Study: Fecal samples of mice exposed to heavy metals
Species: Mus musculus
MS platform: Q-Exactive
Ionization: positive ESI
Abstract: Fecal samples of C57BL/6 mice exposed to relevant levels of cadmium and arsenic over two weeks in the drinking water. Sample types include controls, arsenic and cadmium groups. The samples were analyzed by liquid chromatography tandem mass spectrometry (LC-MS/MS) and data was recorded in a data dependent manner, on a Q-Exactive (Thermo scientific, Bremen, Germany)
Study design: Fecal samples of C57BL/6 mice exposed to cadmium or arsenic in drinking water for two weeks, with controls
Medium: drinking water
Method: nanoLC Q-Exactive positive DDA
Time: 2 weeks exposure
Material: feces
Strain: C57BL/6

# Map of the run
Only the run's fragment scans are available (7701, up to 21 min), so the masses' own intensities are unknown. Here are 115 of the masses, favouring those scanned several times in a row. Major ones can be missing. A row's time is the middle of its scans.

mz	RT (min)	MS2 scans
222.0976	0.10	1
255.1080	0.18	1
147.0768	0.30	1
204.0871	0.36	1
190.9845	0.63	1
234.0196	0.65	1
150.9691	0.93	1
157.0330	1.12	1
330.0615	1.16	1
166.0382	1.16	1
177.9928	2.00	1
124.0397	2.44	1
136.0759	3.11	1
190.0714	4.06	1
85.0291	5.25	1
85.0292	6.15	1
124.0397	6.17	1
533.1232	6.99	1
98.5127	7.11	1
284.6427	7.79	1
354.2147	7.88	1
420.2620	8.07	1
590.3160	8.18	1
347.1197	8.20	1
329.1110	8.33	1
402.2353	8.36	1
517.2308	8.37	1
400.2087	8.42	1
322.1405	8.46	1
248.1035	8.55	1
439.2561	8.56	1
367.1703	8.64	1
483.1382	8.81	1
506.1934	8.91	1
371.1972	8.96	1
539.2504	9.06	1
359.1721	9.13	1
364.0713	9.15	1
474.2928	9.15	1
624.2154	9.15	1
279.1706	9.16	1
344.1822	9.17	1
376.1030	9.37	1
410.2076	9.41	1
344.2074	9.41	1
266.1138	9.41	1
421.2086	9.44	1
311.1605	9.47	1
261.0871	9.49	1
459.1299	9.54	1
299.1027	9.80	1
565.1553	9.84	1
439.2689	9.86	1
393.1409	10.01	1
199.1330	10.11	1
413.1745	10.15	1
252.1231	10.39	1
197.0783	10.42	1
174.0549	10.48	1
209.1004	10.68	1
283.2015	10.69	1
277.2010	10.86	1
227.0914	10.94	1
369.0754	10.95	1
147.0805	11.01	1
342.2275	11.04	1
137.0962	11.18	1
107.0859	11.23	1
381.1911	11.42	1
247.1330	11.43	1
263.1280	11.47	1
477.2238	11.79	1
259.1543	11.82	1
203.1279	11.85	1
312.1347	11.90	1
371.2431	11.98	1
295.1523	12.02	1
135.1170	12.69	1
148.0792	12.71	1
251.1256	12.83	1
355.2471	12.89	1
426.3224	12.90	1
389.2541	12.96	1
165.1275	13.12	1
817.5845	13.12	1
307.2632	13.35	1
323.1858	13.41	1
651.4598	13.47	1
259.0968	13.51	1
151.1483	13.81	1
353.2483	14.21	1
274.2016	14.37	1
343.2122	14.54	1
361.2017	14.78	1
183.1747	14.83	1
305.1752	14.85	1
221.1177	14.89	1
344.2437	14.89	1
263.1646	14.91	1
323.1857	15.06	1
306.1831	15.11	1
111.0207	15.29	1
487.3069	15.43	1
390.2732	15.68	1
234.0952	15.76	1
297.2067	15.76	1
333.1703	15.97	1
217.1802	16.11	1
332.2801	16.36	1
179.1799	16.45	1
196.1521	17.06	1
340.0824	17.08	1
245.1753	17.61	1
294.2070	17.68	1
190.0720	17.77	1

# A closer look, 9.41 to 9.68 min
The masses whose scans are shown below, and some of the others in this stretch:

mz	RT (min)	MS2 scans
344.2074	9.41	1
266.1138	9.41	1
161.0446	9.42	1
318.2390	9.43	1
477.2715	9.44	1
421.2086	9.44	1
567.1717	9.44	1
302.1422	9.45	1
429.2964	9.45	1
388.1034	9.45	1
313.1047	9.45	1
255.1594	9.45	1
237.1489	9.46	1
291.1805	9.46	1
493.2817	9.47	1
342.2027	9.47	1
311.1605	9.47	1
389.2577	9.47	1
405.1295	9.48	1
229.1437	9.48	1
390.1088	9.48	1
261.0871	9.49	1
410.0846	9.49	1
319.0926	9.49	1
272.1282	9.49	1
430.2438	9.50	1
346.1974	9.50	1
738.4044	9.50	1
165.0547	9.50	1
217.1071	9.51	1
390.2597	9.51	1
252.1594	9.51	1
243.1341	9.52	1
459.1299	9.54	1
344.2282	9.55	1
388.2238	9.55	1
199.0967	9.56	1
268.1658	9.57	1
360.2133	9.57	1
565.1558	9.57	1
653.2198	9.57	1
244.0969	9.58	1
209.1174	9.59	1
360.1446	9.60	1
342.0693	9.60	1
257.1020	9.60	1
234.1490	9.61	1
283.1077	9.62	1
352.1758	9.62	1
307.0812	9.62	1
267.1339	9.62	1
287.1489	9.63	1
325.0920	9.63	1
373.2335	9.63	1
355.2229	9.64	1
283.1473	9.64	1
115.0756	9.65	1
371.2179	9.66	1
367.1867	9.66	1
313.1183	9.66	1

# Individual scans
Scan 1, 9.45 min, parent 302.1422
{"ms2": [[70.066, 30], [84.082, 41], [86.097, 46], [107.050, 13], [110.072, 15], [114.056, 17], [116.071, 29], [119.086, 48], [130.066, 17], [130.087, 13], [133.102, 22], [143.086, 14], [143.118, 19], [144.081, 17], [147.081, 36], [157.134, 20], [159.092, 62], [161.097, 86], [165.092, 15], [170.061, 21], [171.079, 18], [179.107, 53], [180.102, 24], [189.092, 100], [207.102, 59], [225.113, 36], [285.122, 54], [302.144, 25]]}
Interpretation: Low-mass fragments fit 159.092 C10H11N2+, 144.081 C10H10N+, 143.086 C11H11+, 133.102 C10H13+, 130.066 C9H8N+, 119.086 C9H11+, 116.071 C5H10NO2+, 114.056 C5H8NO2+, 110.072 C5H8N3+, 107.050 C7H7O+, 86.097 C5H12N+, 84.082 C5H10N+, 70.066 C4H8N+.

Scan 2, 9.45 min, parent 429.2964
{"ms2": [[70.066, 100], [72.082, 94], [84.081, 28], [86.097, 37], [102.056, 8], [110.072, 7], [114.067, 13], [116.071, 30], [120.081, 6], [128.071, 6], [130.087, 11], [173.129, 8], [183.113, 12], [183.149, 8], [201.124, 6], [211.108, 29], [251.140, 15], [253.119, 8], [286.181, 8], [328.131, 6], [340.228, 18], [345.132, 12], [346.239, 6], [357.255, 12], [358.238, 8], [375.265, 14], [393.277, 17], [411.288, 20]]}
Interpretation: Ion C22H41N2O6+, likely [M+H]+ of C22H40N2O6; structure open.
Peaks:
- 70.066 C4H8N+
- 72.082 C4H10N+
- 84.081 C5H10N+
- 86.097 C5H12N+
- 102.056 C4H8NO2+
- 116.071 C5H10NO2+
- 120.081 C8H10N+
- 128.071 C6H10NO2+
- 130.087 C6H12NO2+
- 173.129 C8H17N2O2+
- 183.113 C9H15N2O2+
- 183.149 C10H19N2O+
- 201.124 C9H17N2O3+
- 211.108 C10H15N2O3+
- 340.228 C22H30NO2+
- 346.239 C21H32NO3+
- 357.255 C22H33N2O2+
- 358.238 C22H32NO3+
- 375.265 C22H35N2O3+ (loss of 3 H2O)
- 393.277 C22H37N2O4+ (loss of 2 H2O)
- 411.288 C22H39N2O5+ (loss of H2O)

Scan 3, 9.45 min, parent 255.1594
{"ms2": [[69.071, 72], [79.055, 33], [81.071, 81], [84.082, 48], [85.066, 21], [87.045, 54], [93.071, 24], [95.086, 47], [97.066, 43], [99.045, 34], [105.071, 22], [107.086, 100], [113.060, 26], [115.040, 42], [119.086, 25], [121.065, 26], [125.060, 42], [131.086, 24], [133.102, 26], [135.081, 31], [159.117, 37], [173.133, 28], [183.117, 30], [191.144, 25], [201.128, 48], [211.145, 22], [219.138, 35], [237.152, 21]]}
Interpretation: Precursor loses 2 H2O to 219.138, 3 H2O to 201.128, CH2O2 + H2O to 191.144. Low-mass fragments fit 133.102 C10H13+, 121.065 C8H9O+, 119.086 C9H11+, 115.040 C5H7O3+, 107.086 C8H11+, 105.071 C8H9+, 99.045 C5H7O2+, 97.066 C6H9O+, 95.086 C7H11+, 93.071 C7H9+, 87.045 C4H7O2+, 85.066 C5H9O+, 84.082 C5H10N+, 81.071 C6H9+, 79.055 C6H7+, 69.071 C5H9+.

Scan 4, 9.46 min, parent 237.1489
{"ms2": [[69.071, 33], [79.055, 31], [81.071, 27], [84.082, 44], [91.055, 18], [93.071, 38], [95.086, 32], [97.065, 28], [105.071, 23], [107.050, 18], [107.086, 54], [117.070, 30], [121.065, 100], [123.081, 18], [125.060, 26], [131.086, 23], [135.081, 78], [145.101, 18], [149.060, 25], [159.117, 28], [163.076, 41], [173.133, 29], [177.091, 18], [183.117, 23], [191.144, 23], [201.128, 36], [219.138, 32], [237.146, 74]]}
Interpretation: Precursor loses H2O to 219.138, 2 H2O to 201.128, 3 H2O to 183.117, CH2O2 + H2O to 173.133. Low-mass fragments fit 173.133 C13H17+, 159.117 C12H15+, 145.101 C11H13+, 131.086 C10H11+, 123.081 C8H11O+, 117.070 C9H9+, 107.086 C8H11+, 105.071 C8H9+, 97.065 C6H9O+, 95.086 C7H11+, 93.071 C7H9+, 91.055 C7H7+, 84.082 C5H10N+, 81.071 C6H9+, 79.055 C6H7+, 69.071 C5H9+.

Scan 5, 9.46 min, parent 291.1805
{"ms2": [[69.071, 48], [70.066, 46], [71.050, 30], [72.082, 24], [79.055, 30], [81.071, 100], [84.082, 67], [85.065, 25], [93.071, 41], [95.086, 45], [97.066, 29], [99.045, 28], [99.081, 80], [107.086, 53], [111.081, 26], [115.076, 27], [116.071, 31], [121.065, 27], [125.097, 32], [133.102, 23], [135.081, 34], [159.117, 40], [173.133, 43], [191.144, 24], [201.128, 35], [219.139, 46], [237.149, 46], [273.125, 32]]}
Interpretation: Precursor loses 3 H2O to 237.149. Low-mass fragments fit 116.071 C5H10NO2+, 111.081 C7H11O+, 99.081 C6H11O+, 99.045 C5H7O2+, 97.066 C6H9O+, 95.086 C7H11+, 85.065 C5H9O+, 84.082 C5H10N+, 81.071 C6H9+, 79.055 C6H7+, 72.082 C4H10N+, 71.050 C4H7O+, 70.066 C4H8N+, 69.071 C5H9+.

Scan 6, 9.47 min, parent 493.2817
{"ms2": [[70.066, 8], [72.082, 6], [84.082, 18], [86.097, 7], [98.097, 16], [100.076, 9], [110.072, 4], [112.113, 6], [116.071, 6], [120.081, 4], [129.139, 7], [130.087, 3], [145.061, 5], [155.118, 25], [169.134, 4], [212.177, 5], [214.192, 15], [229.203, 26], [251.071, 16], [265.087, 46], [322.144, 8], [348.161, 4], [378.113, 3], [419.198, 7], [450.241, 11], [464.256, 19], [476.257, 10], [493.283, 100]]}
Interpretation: Tentatively O=C1C2c3cc(ccc3OC2c2ccc(O)cc2)C2CC(O)=NCCCN1CCCCNCCCN2 or a related isomer (C28H36N4O4, [M+H]+).
Possible structures for C28H36N4O4 [M+H]+ (probability):
- O=C1C2c3cc(ccc3OC2c2ccc(O)cc2)C2CC(O)=NCCCN1CCCCNCCCN2 (35%)
- O=C1CC2NCCCNCCCCN(CCCN1)C(=O)C=Cc1ccc(O)c(c1)Oc1ccc2cc1 (12%)
- O=C1CC2NCCCNCCCCN(CCCN1)C(=O)C1c3c(cccc32)OC1c1ccc(O)cc1 (11%)
- O=C1CC2NCCCCNCCCN(CCCN1)C(=O)C1c3cc2ccc3OC1c1ccc(O)cc1 (6%)
- none of these (36%)
Peaks:
- 70.066 C4H8N+
- 72.082 C4H10N+
- 84.082 C5H10N+
- 86.097 C5H12N+
- 98.097 C6H12N+
- 100.076 C5H10NO+
- 110.072 C5H8N3+
- 112.113 C7H14N+
- 116.071 C5H10NO2+
- 120.081 C8H10N+
- 129.139 C7H17N2+
- 130.087 C6H12NO2+
- 145.061 C5H9N2O3+
- 155.118 C8H15N2O+
- 169.134 C9H17N2O+
- 212.177 C11H22N3O+
- 214.192 C11H24N3O+
- 229.203 C11H25N4O+
- 251.071 C16H11O3+
- 265.087 C17H13O3+
- 322.144 C20H20NO3+
- 348.161 C22H22NO3+
- 419.198 C25H27N2O4+ (loss of C3H10N2)
- 450.241 C26H32N3O4+ (loss of C2H5N)
- 464.256 C27H34N3O4+ (loss of CH3N)
- 476.257 C28H34N3O4+ (loss of NH3)
- 493.283 C28H37N4O4+ precursor

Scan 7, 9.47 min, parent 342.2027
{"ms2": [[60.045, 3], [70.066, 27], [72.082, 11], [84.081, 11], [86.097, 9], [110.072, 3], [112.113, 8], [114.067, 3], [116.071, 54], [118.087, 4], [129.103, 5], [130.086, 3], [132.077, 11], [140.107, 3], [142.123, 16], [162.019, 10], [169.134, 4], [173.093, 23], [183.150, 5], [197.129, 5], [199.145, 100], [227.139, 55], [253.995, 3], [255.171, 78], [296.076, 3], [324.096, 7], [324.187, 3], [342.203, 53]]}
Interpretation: Ion C16H28N3O5+, likely [M+H]+ of C16H27N3O5; structure open. This scan alone may not settle the call.
Peaks:
- 70.066 C4H8N+
- 72.082 C4H10N+
- 84.081 C5H10N+
- 86.097 C5H12N+
- 112.113 C7H14N+
- 116.071 C5H10NO2+
- 118.087 C5H12NO2+
- 129.103 C6H13N2O+
- 132.077 C4H10N3O2+
- 142.123 C8H16NO+
- 169.134 C9H17N2O+
- 173.093 C7H13N2O3+
- 183.150 C10H19N2O+
- 197.129 C10H17N2O2+
- 199.145 C10H19N2O2+
- 227.139 C11H19N2O3+
- 255.171 C13H23N2O3+ (loss of C3H5NO2)
- 342.203 C16H28N3O5+ precursor

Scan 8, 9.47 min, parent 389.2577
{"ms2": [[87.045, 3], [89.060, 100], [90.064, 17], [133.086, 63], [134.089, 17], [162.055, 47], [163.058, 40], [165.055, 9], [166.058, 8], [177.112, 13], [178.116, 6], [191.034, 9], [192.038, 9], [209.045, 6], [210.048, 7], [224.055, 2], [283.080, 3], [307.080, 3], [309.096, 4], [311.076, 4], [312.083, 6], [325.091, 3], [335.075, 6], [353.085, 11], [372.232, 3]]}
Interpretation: Ion formula probably C16H38NO9+. Likely class: Organooxygen compounds. The selected precursor is its M+1 isotope peak.

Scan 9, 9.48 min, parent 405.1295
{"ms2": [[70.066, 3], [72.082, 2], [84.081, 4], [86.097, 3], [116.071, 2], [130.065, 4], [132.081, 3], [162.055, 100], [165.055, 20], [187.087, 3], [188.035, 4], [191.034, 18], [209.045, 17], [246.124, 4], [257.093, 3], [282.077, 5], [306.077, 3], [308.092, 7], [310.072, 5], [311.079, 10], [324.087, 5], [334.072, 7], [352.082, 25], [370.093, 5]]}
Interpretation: Tentative formulas, best first: C19H21N2O8+, score 0.70. Top candidate: [M+H]+ of C19H20N2O8. Under C19H21N2O8+: assigned product ions: 370.093 C19H16NO7+, 352.082 C19H14NO6+, 334.072 C19H12NO5+, 324.087 C18H14NO5+, 311.079 C14H15O8+, 310.072 C17H12NO5+, 308.092 C18H14NO4+, 282.077 C16H12NO4+, 209.045 C10H9O5+, 191.034 C10H7O4+, 188.035 C10H6NO3+, 165.055 C9H9O3+, 162.055 C9H8NO2+, 130.065 C9H8N+, 84.081 C5H10N+.

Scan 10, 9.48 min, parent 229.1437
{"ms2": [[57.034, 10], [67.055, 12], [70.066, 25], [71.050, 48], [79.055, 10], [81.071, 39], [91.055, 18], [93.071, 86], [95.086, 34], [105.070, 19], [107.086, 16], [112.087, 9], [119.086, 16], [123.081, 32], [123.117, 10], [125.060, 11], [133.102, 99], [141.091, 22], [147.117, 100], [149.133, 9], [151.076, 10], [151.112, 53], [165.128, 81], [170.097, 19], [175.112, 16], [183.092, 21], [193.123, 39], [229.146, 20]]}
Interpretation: Precursor loses 2 H2O to 193.123, 3 H2O to 175.112, CH2O2 + H2O to 165.128. Low-mass fragments fit 170.097 C12H12N+, 149.133 C11H17+, 123.117 C9H15+, 112.087 C5H10N3+, 107.086 C8H11+, 95.086 C7H11+, 93.071 C7H9+, 81.071 C6H9+, 79.055 C6H7+, 71.050 C4H7O+, 70.066 C4H8N+, 67.055 C5H7+, 57.034 C3H5O+.

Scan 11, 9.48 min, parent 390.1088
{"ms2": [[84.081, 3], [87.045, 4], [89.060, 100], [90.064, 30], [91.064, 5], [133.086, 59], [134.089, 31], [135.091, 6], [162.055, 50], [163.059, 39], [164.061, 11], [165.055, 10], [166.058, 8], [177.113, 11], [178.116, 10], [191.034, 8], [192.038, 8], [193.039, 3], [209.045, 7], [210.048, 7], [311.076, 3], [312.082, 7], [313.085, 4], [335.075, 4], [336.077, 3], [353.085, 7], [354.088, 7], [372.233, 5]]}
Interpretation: Low-mass fragments fit 89.060 C4H9O2+.

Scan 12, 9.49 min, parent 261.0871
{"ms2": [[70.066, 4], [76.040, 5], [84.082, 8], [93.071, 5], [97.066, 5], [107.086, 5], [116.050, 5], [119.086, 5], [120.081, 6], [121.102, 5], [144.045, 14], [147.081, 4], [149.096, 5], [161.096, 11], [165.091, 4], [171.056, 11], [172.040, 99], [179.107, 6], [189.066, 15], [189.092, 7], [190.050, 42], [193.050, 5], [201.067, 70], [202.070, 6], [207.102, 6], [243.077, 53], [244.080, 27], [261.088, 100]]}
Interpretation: Tentatively 3-[(2-oxo-1H-quinoline-4-carbonyl)amino]propanoic acid, O=C(O)CCNC(=O)c1cc(=O)[nH]c2ccccc12 (C13H12N2O4, [M+H]+). Likely class: Quinolines and derivatives.
Possible structures for C13H12N2O4 [M+H]+ (probability):
- 3-[(2-oxo-1H-quinoline-4-carbonyl)amino]propanoic acid, O=C(O)CCNC(=O)c1cc(=O)[nH]c2ccccc12 (56%)
- none of these (44%)
Peaks:
- 76.040 C2H6NO2+
- 93.071 C7H9+
- 97.066 C6H9O+
- 116.050 C8H6N+
- 119.086 C9H11+
- 120.081 C8H10N+
- 144.045 C9H6NO+
- 147.081 C10H11O+
- 149.096 C10H13O+
- 161.096 C11H13O+ (loss of C2N2O3)
- 171.056 C10H7N2O+ (loss of C3H6O3)
- 172.040 C10H6NO2+ (loss of C3H7NO2)
- 189.066 C10H9N2O2+ (loss of C3H4O2)
- 189.092 C12H13O2+ (loss of CN2O2)
- 190.050 C10H8NO3+ (loss of C3H5NO)
- 193.050 C10H9O4+ (loss of C3H4N2)
- 201.067 C11H9N2O2+ (loss of C2H4O2)
- 243.077 C13H11N2O3+ (loss of H2O)
- 261.088 C13H13N2O4+ precursor

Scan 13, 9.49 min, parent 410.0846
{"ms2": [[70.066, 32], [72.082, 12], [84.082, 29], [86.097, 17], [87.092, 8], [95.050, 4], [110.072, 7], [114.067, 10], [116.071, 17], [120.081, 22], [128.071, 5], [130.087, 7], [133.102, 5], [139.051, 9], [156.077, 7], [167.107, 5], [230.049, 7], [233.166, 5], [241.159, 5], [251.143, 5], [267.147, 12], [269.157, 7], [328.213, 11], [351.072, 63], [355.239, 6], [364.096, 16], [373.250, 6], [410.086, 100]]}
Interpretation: Tentative formulas, best first: C16H16N3O10+, score 0.23. Low-mass fragments fit 156.077 C6H10N3O2+, 139.051 C6H7N2O2+, 133.102 C10H13+, 120.081 C8H10N+, 116.071 C5H10NO2+, 114.067 C4H8N3O+, 110.072 C5H8N3+, 95.050 C6H7O+, 87.092 C4H11N2+, 86.097 C5H12N+, 84.082 C5H10N+, 72.082 C4H10N+, 70.066 C4H8N+.

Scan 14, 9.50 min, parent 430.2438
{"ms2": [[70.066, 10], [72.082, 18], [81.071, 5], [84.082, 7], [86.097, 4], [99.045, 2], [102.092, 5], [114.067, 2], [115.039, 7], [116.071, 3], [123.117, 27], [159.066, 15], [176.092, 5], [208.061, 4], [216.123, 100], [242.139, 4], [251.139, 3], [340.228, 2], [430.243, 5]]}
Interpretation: Likely COC(=O)CCC(=O)OCCN1C(C)(C)CC(OC(=O)CCC(=O)OC)CC1(C)C (C21H35NO8, [M+H]+).
Possible structures for C21H35NO8 [M+H]+ (probability):
- COC(=O)CCC(=O)OCCN1C(C)(C)CC(OC(=O)CCC(=O)OC)CC1(C)C (75%)
- none of these (25%)
Peaks:
- 70.066 C4H8N+
- 72.082 C4H10N+
- 81.071 C6H9+
- 84.082 C5H10N+ tetrahydropyridinium (piperidine type)
- 86.097 C5H12N+
- 102.092 C5H12NO+
- 115.039 C5H7O3+ (*C(=O)CCC(=O)OC)
- 123.117 C9H15+
- 159.066 C7H11O4+ (*CCOC(=O)CCC(=O)OC)
- 176.092 C7H14NO4+
- 216.123 C10H18NO4+
- 242.139 C12H20NO4+
- 430.243 C21H36NO8+ precursor

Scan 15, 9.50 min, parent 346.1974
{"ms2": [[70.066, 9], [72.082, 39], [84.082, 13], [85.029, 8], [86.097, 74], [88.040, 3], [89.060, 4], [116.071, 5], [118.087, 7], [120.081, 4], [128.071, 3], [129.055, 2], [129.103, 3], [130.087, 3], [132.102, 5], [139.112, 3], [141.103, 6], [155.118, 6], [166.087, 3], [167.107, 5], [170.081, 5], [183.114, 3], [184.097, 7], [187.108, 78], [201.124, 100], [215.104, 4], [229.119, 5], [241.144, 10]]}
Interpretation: Tentatively Asp-Leu-Val, CC(C)CC(NC(=O)C(N)CC(=O)O)C(=O)NC(C(=O)O)C(C)C or a related isomer (C15H27N3O6, [M+H]+).
Possible structures for C15H27N3O6 [M+H]+ (probability):
- Asp-Leu-Val, CC(C)CC(NC(=O)C(N)CC(=O)O)C(=O)NC(C(=O)O)C(C)C (8%)
- Asp-Ile-Val, CCC(C)C(NC(=O)C(N)CC(=O)O)C(=O)NC(C(=O)O)C(C)C (7%)
- none of these (85%)
Peaks:
- 70.066 C4H8N+
- 72.082 C4H10N+
- 84.082 C5H10N+
- 85.029 C4H5O2+
- 86.097 C5H12N+
- 116.071 C5H10NO2+
- 118.087 C5H12NO2+
- 132.102 C6H14NO2+
- 141.103 C7H13N2O+
- 155.118 C8H15N2O+
- 167.107 C10H15O2+
- 170.081 C8H12NO3+
- 184.097 C9H14NO3+
- 187.108 C8H15N2O3+
- 201.124 C9H17N2O3+
- 215.104 C9H15N2O4+
- 229.119 C10H17N2O4+
- 241.144 C13H21O4+

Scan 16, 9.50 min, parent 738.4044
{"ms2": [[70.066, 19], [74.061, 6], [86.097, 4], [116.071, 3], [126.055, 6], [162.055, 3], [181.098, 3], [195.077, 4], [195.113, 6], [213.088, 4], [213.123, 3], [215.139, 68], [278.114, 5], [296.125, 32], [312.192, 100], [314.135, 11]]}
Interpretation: Low-mass fragments fit 74.061 C3H8NO+, 70.066 C4H8N+.

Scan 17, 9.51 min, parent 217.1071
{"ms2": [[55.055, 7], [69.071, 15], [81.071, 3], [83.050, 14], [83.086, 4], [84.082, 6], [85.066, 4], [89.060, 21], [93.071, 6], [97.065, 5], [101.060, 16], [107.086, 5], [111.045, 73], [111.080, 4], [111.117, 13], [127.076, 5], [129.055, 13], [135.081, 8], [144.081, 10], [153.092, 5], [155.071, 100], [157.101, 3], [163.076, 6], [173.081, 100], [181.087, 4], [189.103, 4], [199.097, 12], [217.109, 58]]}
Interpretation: Tentatively Lactone G (AA-DEG), O=C1CCCCC(=O)OCCOCCO1 (C10H16O5, [M+H]+).
Possible structures for C10H16O5 [M+H]+ (probability):
- Lactone G (AA-DEG), O=C1CCCCC(=O)OCCOCCO1 (60%)
- none of these (40%)
Peaks:
- 55.055 C4H7+
- 69.071 C5H9+
- 83.050 C5H7O+
- 83.086 C6H11+
- 85.066 C5H9O+
- 89.060 C4H9O2+
- 93.071 C7H9+
- 97.065 C6H9O+
- 101.060 C5H9O2+
- 107.086 C8H11+
- 111.045 C6H7O2+
- 111.117 C8H15+
- 127.076 C7H11O2+ (loss of C3H6O3)
- 129.055 C6H9O3+ (loss of C4H8O2)
- 135.081 C9H11O+
- 153.092 C9H13O2+ (loss of CH2O2 + H2O)
- 155.071 C8H11O3+ (loss of C2H6O2)
- 163.076 C10H11O2+ (loss of 3 H2O)
- 173.081 C8H13O4+ (loss of C2H4O)
- 181.087 C10H13O3+ (loss of 2 H2O)
- 199.097 C10H15O4+ (loss of H2O)
- 217.109 C10H17O5+ precursor

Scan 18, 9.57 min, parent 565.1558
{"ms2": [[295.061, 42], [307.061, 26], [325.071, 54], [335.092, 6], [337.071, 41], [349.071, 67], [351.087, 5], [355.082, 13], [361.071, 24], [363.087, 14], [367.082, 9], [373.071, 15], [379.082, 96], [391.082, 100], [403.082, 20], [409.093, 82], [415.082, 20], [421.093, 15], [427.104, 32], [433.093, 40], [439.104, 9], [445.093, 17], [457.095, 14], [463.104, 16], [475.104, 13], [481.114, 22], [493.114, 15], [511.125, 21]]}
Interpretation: Composition C26H29O14+; not identified further.

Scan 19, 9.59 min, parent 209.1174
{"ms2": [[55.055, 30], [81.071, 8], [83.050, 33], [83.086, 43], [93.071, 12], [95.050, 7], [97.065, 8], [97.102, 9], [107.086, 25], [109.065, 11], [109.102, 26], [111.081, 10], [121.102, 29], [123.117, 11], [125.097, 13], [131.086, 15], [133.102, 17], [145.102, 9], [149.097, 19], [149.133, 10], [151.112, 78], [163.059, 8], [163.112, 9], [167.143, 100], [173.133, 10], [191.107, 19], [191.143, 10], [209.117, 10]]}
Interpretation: Composition C12H17O3+; not identified further.
Peaks:
- 55.055 C4H7+
- 81.071 C6H9+
- 83.050 C5H7O+
- 83.086 C6H11+
- 93.071 C7H9+
- 95.050 C6H7O+
- 97.065 C6H9O+
- 97.102 C7H13+
- 107.086 C8H11+
- 109.065 C7H9O+
- 109.102 C8H13+
- 111.081 C7H11O+ (loss of C5H6O2)
- 121.102 C9H13+ (loss of C3H4O3)
- 123.117 C9H15+ (loss of C3H2O3)
- 125.097 C8H13O+ (loss of C4H4O2)
- 131.086 C10H11+ (loss of C2H6O3)
- 133.102 C10H13+ (loss of C2H4O3)
- 145.102 C11H13+ (loss of CH2O2 + H2O)
- 149.097 C10H13O+ (loss of C2H4O2)
- 151.112 C10H15O+ (loss of C2H2O2)
- 163.112 C11H15O+ (loss of CH2O2)
- 191.107 C12H15O2+ (loss of H2O)
- 209.117 C12H17O3+ precursor

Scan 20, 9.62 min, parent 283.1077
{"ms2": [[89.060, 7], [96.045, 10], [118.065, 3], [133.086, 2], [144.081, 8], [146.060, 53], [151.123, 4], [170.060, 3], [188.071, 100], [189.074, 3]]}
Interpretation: Composition C16H15N2O3+; not identified further.
Possible structures for C16H15N2O3 [M]+ (probability):
- O=C(O)C(Cc1c[nH]c2ccccc12)[n+]1cccc(O)c1 (in silico) (23%)
- none of these (77%)
Peaks:
- 96.045 C5H6NO+
- 144.081 C10H10N+
- 146.060 C9H8NO+
- 188.071 C11H10NO2+ (loss of C5H5NO)

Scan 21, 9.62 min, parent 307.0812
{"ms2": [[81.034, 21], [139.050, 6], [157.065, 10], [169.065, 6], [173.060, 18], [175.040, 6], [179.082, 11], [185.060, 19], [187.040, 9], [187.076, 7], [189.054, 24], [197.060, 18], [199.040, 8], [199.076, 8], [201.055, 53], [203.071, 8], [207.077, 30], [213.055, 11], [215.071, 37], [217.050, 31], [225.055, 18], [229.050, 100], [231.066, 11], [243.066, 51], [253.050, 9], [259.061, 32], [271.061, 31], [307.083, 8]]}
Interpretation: Composition C15H15O7+; not identified further.
Peaks:
- 81.034 C5H5O+
- 157.065 C11H9O+
- 169.065 C12H9O+
- 173.060 C11H9O2+
- 175.040 C10H7O3+
- 185.060 C12H9O2+
- 187.040 C11H7O3+
- 187.076 C12H11O2+
- 197.060 C13H9O2+
- 199.040 C12H7O3+
- 199.076 C13H11O2+
- 201.055 C12H9O3+
- 203.071 C12H11O3+
- 213.055 C13H9O3+ (loss of C2H6O4)
- 215.071 C13H11O3+ (loss of C2H4O4)
- 217.050 C12H9O4+ (loss of C3H6O3)
- 225.055 C14H9O3+
- 229.050 C13H9O4+ (loss of C2H6O3)
- 231.066 C13H11O4+ (loss of C2H4O3)
- 243.066 C14H11O4+ (loss of CH2O2 + H2O)
- 253.050 C15H9O4+ (loss of 3 H2O)
- 259.061 C14H11O5+ (loss of CH4O2)
- 271.061 C15H11O5+ (loss of 2 H2O)
- 307.083 C15H15O7+ precursor

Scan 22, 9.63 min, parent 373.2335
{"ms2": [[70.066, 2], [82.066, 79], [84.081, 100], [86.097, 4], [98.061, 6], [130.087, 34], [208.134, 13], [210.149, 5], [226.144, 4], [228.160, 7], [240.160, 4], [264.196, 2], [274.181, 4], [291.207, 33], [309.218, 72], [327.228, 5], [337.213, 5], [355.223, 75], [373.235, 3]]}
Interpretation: Ion C18H33N2O6+, likely [M+H]+ of C18H32N2O6; structure open.
Peaks:
- 82.066 C5H8N+
- 84.081 C5H10N+
- 86.097 C5H12N+
- 98.061 C5H8NO+
- 130.087 C6H12NO2+
- 208.134 C12H18NO2+
- 210.149 C12H20NO2+
- 228.160 C12H22NO3+
- 240.160 C13H22NO3+
- 274.181 C17H24NO2+
- 291.207 C17H27N2O2+
- 309.218 C17H29N2O3+ (loss of CH2O2 + H2O)
- 327.228 C17H31N2O4+ (loss of CH2O2)
- 337.213 C18H29N2O4+ (loss of 2 H2O)
- 355.223 C18H31N2O5+ (loss of H2O)
- 373.235 C18H33N2O6+ precursor

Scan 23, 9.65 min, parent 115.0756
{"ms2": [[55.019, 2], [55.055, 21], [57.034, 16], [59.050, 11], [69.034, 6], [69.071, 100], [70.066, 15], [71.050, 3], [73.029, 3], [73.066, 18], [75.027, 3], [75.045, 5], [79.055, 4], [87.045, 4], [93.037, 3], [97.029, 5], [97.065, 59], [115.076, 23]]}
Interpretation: Precursor loses H2O to 97.065, C2H2O to 73.066, CH2O2 to 69.071, C2H4O2 to 55.055. Low-mass fragments fit 97.065 C6H9O+, 73.066 C4H9O+, 70.066 C4H8N+, 69.071 C5H9+, 69.034 C4H5O+, 59.050 C3H7O+, 57.034 C3H5O+, 55.055 C4H7+.

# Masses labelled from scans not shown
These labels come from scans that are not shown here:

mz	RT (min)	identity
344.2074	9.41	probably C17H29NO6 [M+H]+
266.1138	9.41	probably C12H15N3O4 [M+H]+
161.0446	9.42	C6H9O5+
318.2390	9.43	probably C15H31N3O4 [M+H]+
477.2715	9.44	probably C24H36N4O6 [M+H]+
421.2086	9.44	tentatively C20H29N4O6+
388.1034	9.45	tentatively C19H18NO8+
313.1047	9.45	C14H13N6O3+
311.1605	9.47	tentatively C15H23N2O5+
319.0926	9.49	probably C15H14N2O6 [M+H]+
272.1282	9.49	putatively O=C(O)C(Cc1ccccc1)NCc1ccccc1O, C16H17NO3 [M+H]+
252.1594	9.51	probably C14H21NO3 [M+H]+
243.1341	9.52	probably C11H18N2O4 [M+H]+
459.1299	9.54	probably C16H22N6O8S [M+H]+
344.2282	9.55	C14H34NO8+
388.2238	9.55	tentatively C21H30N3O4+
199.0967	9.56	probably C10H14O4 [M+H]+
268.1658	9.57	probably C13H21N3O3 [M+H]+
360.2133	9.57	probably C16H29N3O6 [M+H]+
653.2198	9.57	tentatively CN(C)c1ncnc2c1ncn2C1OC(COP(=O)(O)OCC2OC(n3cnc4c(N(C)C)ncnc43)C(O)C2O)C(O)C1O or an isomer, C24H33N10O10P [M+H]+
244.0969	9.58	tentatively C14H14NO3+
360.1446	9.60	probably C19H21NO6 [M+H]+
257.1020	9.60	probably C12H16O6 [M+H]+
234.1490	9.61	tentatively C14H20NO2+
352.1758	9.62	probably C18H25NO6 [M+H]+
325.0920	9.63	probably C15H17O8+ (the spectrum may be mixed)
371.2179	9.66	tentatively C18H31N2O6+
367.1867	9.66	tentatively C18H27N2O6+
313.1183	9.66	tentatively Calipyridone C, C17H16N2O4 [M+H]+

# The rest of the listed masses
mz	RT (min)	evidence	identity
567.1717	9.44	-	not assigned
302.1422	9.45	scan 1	not assigned
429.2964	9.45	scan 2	probably C22H40N2O6 [M+H]+
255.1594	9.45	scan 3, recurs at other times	not assigned (perhaps background, or a peak's tail)
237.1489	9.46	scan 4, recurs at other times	not assigned (perhaps background, or a peak's tail)
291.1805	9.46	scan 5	not assigned
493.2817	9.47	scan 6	tentatively O=C1C2c3cc(ccc3OC2c2ccc(O)cc2)C2CC(O)=NCCCN1CCCCNCCCN2 or an isomer, C28H36N4O4 [M+H]+
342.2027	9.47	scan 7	probably C16H27N3O5 [M+H]+
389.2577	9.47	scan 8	perhaps an isotope peak of C16H38NO9+
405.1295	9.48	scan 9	not assigned
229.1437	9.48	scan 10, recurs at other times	not assigned (perhaps background, or a peak's tail)
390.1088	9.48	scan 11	not assigned
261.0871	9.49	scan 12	tentatively 3-[(2-oxo-1H-quinoline-4-carbonyl)amino]propanoic acid, C13H12N2O4 [M+H]+
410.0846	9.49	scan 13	not assigned
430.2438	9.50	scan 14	likely COC(=O)CCC(=O)OCCN1C(C)(C)CC(OC(=O)CCC(=O)OC)CC1(C)C, C21H35NO8 [M+H]+, usually a lab contaminant
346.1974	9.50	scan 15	tentatively Asp-Leu-Val or an isomer, C15H27N3O6 [M+H]+
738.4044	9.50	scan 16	not assigned
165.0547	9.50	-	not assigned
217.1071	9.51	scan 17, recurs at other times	tentatively Lactone G (AA-DEG), C10H16O5 [M+H]+, usually a lab contaminant (perhaps background, or a peak's tail)
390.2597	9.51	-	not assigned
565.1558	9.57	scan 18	probably C26H29O14+
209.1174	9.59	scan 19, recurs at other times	C12H17O3+ (perhaps background, or a peak's tail)
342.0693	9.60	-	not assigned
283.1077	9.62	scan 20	C16H15N2O3+
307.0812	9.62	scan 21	C15H15O7+
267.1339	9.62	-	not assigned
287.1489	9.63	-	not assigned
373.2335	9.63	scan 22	probably C18H32N2O6 [M+H]+
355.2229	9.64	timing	probably [M+H-H2O]+ of the molecule that gives 373.2335 (C18H32N2O6)
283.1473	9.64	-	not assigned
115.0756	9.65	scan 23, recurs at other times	not assigned (perhaps background, or a peak's tail)

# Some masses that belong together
- At 9.63 min, 2 masses probably come from one molecule, C18H32N2O6: 373.2335 [M+H]+ and 355.2229 [M+H-H2O]+.